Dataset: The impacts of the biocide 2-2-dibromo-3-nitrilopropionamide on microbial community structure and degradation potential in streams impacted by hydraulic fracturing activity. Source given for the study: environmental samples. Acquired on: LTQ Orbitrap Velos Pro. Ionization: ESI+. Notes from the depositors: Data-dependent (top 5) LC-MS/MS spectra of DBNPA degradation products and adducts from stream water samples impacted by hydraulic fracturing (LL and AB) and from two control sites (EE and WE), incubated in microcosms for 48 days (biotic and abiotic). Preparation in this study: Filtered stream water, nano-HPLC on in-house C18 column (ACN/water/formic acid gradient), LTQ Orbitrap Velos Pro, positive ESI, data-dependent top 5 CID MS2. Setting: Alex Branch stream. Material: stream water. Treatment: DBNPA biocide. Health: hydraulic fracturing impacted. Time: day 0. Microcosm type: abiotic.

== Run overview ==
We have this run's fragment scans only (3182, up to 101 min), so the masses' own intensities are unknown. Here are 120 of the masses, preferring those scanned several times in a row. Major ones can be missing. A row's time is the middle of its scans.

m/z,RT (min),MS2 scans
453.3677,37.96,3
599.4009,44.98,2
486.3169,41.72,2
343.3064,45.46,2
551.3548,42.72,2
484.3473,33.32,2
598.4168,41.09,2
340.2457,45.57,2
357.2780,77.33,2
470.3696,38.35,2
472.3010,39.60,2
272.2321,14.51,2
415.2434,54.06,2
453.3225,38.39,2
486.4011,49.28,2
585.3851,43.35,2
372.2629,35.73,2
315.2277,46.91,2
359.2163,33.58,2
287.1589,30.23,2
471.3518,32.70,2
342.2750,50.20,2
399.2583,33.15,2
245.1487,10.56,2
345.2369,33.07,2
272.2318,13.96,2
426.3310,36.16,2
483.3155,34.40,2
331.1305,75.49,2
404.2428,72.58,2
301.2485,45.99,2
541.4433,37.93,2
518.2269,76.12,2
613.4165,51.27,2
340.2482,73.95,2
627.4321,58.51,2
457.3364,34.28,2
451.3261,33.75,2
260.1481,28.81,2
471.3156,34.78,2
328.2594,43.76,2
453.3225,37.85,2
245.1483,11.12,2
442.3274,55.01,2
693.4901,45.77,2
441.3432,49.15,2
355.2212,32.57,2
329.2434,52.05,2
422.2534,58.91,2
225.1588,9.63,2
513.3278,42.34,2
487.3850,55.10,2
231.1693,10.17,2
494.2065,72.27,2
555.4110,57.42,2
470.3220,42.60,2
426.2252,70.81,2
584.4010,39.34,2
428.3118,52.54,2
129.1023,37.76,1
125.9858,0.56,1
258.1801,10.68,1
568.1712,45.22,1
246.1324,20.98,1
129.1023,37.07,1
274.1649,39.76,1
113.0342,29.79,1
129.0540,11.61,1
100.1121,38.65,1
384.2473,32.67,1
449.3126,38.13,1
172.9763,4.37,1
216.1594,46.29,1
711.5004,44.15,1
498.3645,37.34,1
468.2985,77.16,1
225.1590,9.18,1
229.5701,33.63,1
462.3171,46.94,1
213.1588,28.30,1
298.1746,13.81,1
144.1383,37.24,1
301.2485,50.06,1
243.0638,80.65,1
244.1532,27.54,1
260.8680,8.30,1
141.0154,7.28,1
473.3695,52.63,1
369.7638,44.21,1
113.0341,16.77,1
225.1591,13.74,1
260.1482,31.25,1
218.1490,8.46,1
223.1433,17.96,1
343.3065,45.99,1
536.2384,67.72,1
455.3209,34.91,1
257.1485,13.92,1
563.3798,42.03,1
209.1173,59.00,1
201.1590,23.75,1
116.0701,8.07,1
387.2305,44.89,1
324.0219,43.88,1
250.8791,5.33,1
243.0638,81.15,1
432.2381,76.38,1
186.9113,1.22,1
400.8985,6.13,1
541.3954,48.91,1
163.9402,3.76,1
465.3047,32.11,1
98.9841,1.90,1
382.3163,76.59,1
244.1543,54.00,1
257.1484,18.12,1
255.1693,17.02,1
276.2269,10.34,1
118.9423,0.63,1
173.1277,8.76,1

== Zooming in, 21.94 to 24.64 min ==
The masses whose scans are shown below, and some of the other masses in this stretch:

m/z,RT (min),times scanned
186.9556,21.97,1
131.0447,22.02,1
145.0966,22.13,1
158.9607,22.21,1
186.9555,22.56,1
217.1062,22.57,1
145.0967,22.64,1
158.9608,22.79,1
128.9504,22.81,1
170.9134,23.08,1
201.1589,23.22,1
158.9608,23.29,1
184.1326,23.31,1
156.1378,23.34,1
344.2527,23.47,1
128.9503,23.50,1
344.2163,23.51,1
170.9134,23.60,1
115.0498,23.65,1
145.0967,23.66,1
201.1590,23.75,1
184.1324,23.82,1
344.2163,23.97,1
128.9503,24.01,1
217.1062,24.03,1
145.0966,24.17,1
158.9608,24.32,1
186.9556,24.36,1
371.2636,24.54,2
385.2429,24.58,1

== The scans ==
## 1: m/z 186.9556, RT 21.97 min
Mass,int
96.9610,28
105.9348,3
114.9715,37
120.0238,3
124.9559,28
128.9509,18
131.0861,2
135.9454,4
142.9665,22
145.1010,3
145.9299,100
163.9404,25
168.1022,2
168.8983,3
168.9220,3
Likely inorganic or metal-containing ion.

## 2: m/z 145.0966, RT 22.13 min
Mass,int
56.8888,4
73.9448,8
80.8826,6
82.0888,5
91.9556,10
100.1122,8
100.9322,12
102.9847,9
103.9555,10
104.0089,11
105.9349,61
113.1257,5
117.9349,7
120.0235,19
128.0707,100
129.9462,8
Ion C6H13N2O2+, likely [M+H]+ of C6H12N2O2; structure open. Some main peaks are unassigned, so the spectrum may be mixed.

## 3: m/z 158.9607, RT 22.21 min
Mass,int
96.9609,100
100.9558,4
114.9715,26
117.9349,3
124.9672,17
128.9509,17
Likely inorganic or metal-containing ion.

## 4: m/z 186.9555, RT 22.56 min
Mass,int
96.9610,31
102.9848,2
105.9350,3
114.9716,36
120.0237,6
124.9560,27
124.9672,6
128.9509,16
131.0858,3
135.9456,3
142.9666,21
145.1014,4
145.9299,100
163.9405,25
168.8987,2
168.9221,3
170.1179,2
Likely inorganic or metal-containing ion.

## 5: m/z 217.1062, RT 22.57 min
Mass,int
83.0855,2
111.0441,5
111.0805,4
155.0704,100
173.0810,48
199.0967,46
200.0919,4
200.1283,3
Best ion formula, uncertain: C10H17O5+. The call may need more than this one scan.
Annotated peaks: 111.0441 C6H7O2+ (C4H10O3 lost); 111.0805 C7H11O+ (C3H6O4 lost); 155.0704 C8H11O3+ (C2H6O2 lost); 173.0810 C8H13O4+ (C2H4O lost); 199.0967 C10H15O4+ (H2O lost)
Ranked candidates: bis(2-hydroxyethyl) hexanedioate, O=C(CCCCC(=O)OCCO)OCCO as [M+H-H2O]+ 9%; Lactone G (AA-DEG), O=C1CCCCC(=O)OCCOCCO1 as [M+H]+ 9%; 6-[2-(2-hydroxyethoxy)ethoxy]-6-oxohexanoic acid, O=C(O)CCCCC(=O)OCCOCCO as [M+H-H2O]+ 6%; other 76%

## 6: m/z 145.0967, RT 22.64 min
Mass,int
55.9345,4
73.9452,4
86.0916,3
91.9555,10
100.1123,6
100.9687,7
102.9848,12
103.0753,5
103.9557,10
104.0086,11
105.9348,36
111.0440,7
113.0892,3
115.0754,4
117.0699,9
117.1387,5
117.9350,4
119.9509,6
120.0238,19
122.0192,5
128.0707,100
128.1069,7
Ion C6H13N2O2+, likely [M+H]+ of C6H12N2O2; structure open.
Annotated peaks: 103.0753 C5H11O2+ (CH2N2 lost); 128.0707 C6H10NO2+ (NH3 lost)
Ranked candidates for C6H12N2O2 [M+H]+: Adipamide, NC(=O)CCCCC(N)=O 15%; 3-methylpentanediamide, CC(CC(N)=O)CC(N)=O 3%; other 82%

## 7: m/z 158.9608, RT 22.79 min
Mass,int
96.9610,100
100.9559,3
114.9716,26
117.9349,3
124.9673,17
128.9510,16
Likely inorganic or metal-containing ion.

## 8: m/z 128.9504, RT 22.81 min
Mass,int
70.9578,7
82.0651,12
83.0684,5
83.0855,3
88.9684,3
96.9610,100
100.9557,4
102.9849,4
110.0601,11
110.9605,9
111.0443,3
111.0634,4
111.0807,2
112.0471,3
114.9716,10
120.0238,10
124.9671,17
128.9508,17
Ion C2H3Cl2O2+, likely [M+H]+ of C2H2Cl2O2; structure open.

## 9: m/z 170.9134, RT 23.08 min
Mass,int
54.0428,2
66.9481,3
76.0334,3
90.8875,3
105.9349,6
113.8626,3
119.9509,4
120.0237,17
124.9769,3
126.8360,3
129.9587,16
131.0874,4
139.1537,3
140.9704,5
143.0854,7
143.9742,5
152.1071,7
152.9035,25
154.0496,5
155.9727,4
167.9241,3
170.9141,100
Losses from the precursor: H2O to 152.9035. No formula scored well. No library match.

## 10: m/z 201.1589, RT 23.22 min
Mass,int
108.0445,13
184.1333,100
Ion C10H21N2O2+, likely [M+H]+ of C10H20N2O2; structure open.
Annotated peaks: 108.0445 C6H6NO+; 184.1333 C10H18NO2+ (NH3 lost)

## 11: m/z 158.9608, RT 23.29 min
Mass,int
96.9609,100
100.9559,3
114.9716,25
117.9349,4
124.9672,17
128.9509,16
Likely inorganic or metal-containing ion.

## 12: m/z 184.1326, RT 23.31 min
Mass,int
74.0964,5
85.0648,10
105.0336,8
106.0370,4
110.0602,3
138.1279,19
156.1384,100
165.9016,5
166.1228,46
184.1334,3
Ion C10H18NO2+, likely [M+H]+ of C10H17NO2; structure open.
Annotated peaks: 74.0964 C4H12N+ (C6H6O2 lost); 85.0648 C5H9O+ (C5H9NO lost); 138.1279 C9H16N+ (CH2O2 lost); 156.1384 C9H18NO+ (CO lost); 166.1228 C10H16NO+ (H2O lost); 184.1334 C10H18NO2+ (precursor)

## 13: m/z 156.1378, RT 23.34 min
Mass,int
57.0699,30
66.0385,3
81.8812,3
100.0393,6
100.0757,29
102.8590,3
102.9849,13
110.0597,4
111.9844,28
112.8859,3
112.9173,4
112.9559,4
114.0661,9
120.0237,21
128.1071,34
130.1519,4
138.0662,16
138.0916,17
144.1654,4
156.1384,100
Best ion formula, uncertain: C9H18NO+.

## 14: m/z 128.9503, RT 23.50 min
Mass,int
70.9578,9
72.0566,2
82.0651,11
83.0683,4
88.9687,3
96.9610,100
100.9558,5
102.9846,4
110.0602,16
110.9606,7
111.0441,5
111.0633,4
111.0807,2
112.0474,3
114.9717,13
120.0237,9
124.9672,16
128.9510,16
Ion C2H3Cl2O2+, likely [M+H]+ of C2H2Cl2O2; structure open.

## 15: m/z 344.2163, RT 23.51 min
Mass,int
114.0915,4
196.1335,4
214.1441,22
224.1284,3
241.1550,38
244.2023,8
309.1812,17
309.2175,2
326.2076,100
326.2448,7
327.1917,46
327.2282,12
Ion C16H30N3O5+, likely [M+H]+ of C16H29N3O5; structure open.
Annotated peaks: 114.0915 C6H12NO+; 214.1441 C11H20NO3+ (C5H10N2O2 lost); 241.1550 C12H21N2O3+ (C4H9NO2 lost); 244.2023 C12H26N3O2+ (C4H4O3 lost); 309.1812 C16H25N2O4+ (H2O + NH3 lost); 326.2076 C16H28N3O4+ (H2O lost); 327.1917 C16H27N2O5+ (NH3 lost)

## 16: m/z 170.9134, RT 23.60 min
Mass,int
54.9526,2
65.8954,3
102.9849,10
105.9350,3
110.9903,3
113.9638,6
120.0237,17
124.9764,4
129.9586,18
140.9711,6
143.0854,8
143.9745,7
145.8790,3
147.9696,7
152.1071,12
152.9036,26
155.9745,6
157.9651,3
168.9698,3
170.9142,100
Likely inorganic or metal-containing ion.

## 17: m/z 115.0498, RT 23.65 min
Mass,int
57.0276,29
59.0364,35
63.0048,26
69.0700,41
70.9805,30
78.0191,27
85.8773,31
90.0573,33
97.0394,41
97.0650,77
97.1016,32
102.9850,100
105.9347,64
Ion C4H7N2O2+, likely [M+H]+ of C4H6N2O2; structure open. Some main peaks are unassigned, so the spectrum may be mixed.

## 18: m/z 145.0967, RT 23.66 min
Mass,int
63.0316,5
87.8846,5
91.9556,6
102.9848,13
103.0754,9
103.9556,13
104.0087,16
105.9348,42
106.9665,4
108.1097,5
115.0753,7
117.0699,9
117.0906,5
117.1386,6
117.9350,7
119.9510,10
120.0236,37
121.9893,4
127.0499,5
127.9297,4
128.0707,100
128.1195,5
Ion C6H13N2O2+, likely [M+H]+ of C6H12N2O2; structure open. Some main peaks are unassigned, so the spectrum may be mixed.

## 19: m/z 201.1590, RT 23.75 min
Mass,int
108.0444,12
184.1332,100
Ion C10H21N2O2+, likely [M+H]+ of C10H20N2O2; structure open.
Annotated peaks: 108.0444 C6H6NO+; 184.1332 C10H18NO2+ (NH3 lost)

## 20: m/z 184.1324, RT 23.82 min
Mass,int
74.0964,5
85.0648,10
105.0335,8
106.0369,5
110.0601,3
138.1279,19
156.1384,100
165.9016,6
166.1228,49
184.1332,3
Elutes with scan 19, and together they fit one molecule, C10H20N2O2, as [M+H]+ there and [M+H-NH3]+ here. The ion is then C10H18NO2+.
Annotated peaks: 74.0964 C4H12N+ (C6H6O2 lost); 85.0648 C5H9O+ (C5H9NO lost); 138.1279 C9H16N+ (CH2O2 lost); 156.1384 C9H18NO+ (CO lost); 166.1228 C10H16NO+ (H2O lost); 184.1332 C10H18NO2+ (precursor)

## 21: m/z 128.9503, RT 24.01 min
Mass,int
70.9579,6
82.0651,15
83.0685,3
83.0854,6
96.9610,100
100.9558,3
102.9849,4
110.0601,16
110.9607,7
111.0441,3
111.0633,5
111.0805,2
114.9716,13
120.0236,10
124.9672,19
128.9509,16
Likely inorganic or metal-containing ion.

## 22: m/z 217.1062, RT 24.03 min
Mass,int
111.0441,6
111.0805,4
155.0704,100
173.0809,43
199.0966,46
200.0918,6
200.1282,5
Best ion formula, uncertain: C10H17O5+. The call may need more than this one scan.
Annotated peaks: 111.0441 C6H7O2+ (C4H10O3 lost); 155.0704 C8H11O3+ (C2H6O2 lost); 173.0809 C8H13O4+ (C2H4O lost); 199.0966 C10H15O4+ (H2O lost)
Ranked candidates: bis(2-hydroxyethyl) hexanedioate, O=C(CCCCC(=O)OCCO)OCCO as [M+H-H2O]+ 9%; Lactone G (AA-DEG), O=C1CCCCC(=O)OCCOCCO1 as [M+H]+ 9%; 6-[2-(2-hydroxyethoxy)ethoxy]-6-oxohexanoic acid, O=C(O)CCCCC(=O)OCCOCCO as [M+H-H2O]+ 6%; other 76%

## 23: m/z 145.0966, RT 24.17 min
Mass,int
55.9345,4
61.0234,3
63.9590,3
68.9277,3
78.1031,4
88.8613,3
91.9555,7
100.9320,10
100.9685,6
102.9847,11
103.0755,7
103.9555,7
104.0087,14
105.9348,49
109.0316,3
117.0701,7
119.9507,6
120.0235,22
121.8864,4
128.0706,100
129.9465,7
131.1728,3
Ion C6H13N2O2+, likely [M+H]+ of C6H12N2O2; structure open. Some main peaks are unassigned, so the spectrum may be mixed.

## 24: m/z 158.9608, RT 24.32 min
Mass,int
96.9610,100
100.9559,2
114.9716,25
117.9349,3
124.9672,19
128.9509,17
Likely inorganic or metal-containing ion.

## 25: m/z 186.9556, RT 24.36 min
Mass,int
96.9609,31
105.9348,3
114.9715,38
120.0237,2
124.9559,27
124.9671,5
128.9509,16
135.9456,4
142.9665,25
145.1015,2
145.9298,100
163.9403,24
Likely inorganic or metal-containing ion.

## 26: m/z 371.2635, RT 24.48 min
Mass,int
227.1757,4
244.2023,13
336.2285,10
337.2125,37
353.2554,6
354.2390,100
[M+H]+ of C18H34N4O4; a weak lead is N'-[6-[(6-amino-6-oxohexanoyl)amino]hexyl]hexanediamide, NC(=O)CCCCC(=O)NCCCCCCNC(=O)CCCCC(N)=O or something close to it.
Annotated peaks: 227.1757 C12H23N2O2+ (C6H12N2O2 lost); 244.2023 C12H26N3O2+ (C6H9NO2 lost); 336.2285 C18H30N3O3+ (H2O + NH3 lost); 353.2554 C18H33N4O3+ (H2O lost); 354.2390 C18H32N3O4+ (NH3 lost)
Ranked candidates for C18H34N4O4 [M+H]+: N'-[6-[(6-amino-6-oxohexanoyl)amino]hexyl]hexanediamide, NC(=O)CCCCC(=O)NCCCCCCNC(=O)CCCCC(N)=O 39%; other 61%

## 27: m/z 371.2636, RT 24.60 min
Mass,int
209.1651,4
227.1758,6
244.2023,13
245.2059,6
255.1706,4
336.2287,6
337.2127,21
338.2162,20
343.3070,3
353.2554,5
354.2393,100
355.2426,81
Ion C18H35N4O4+, likely [M+H]+ of C18H34N4O4; structure open. Some main peaks are unassigned, so the spectrum may be mixed.

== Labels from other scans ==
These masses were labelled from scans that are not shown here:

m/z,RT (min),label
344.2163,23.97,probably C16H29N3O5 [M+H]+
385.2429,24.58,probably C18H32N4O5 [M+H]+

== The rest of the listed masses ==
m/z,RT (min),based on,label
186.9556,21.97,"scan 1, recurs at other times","probably an inorganic or metal-containing ion (perhaps background, or a peak's tail)"
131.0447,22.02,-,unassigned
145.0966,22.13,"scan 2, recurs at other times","probably C6H12N2O2 [M+H]+ (the spectrum may be mixed) (perhaps background, or a peak's tail)"
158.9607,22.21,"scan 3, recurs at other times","probably an inorganic or metal-containing ion (perhaps background, or a peak's tail)"
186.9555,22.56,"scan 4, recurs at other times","probably an inorganic or metal-containing ion (perhaps background, or a peak's tail)"
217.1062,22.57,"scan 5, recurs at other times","tentatively C10H17O5+ (perhaps background, or a peak's tail)"
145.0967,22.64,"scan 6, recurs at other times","probably C6H12N2O2 [M+H]+ (perhaps background, or a peak's tail)"
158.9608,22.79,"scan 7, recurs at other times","probably an inorganic or metal-containing ion (perhaps background, or a peak's tail)"
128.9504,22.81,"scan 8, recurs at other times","probably C2H2Cl2O2 [M+H]+ (perhaps background, or a peak's tail)"
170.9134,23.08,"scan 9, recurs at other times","unassigned (perhaps background, or a peak's tail)"
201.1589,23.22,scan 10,probably C10H20N2O2 [M+H]+
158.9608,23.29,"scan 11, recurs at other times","probably an inorganic or metal-containing ion (perhaps background, or a peak's tail)"
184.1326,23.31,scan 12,probably C10H17NO2 [M+H]+
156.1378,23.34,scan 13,tentatively C9H18NO+
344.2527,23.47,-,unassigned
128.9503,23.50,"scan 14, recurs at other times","probably C2H2Cl2O2 [M+H]+ (perhaps background, or a peak's tail)"
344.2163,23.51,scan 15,probably C16H29N3O5 [M+H]+
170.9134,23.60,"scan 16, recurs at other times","probably an inorganic or metal-containing ion (perhaps background, or a peak's tail)"
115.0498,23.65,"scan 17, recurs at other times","probably C4H6N2O2 [M+H]+ (the spectrum may be mixed) (perhaps background, or a peak's tail)"
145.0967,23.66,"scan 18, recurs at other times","probably C6H12N2O2 [M+H]+ (the spectrum may be mixed) (perhaps background, or a peak's tail)"
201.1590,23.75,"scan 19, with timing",probably [M+NH4]+ of the molecule that gives 184.1324 (C10H17NO2)
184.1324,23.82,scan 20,probably C10H17NO2 [M+H]+
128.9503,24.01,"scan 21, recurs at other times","probably an inorganic or metal-containing ion (perhaps background, or a peak's tail)"
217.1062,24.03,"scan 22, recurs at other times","tentatively C10H17O5+ (perhaps background, or a peak's tail)"
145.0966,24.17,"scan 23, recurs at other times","probably C6H12N2O2 [M+H]+ (the spectrum may be mixed) (perhaps background, or a peak's tail)"
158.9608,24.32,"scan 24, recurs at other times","probably an inorganic or metal-containing ion (perhaps background, or a peak's tail)"
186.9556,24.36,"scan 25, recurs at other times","probably an inorganic or metal-containing ion (perhaps background, or a peak's tail)"
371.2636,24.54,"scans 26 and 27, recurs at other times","tentatively N'-[6-[(6-amino-6-oxohexanoyl)amino]hexyl]hexanediamide or an isomer, C18H34N4O4 [M+H]+, usually a lab contaminant (perhaps background, or a peak's tail)"

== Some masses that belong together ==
- At 23.82 min, 2 masses probably come from one molecule, C10H17NO2: 184.1324 [M+H]+ and 201.1590 [M+NH4]+.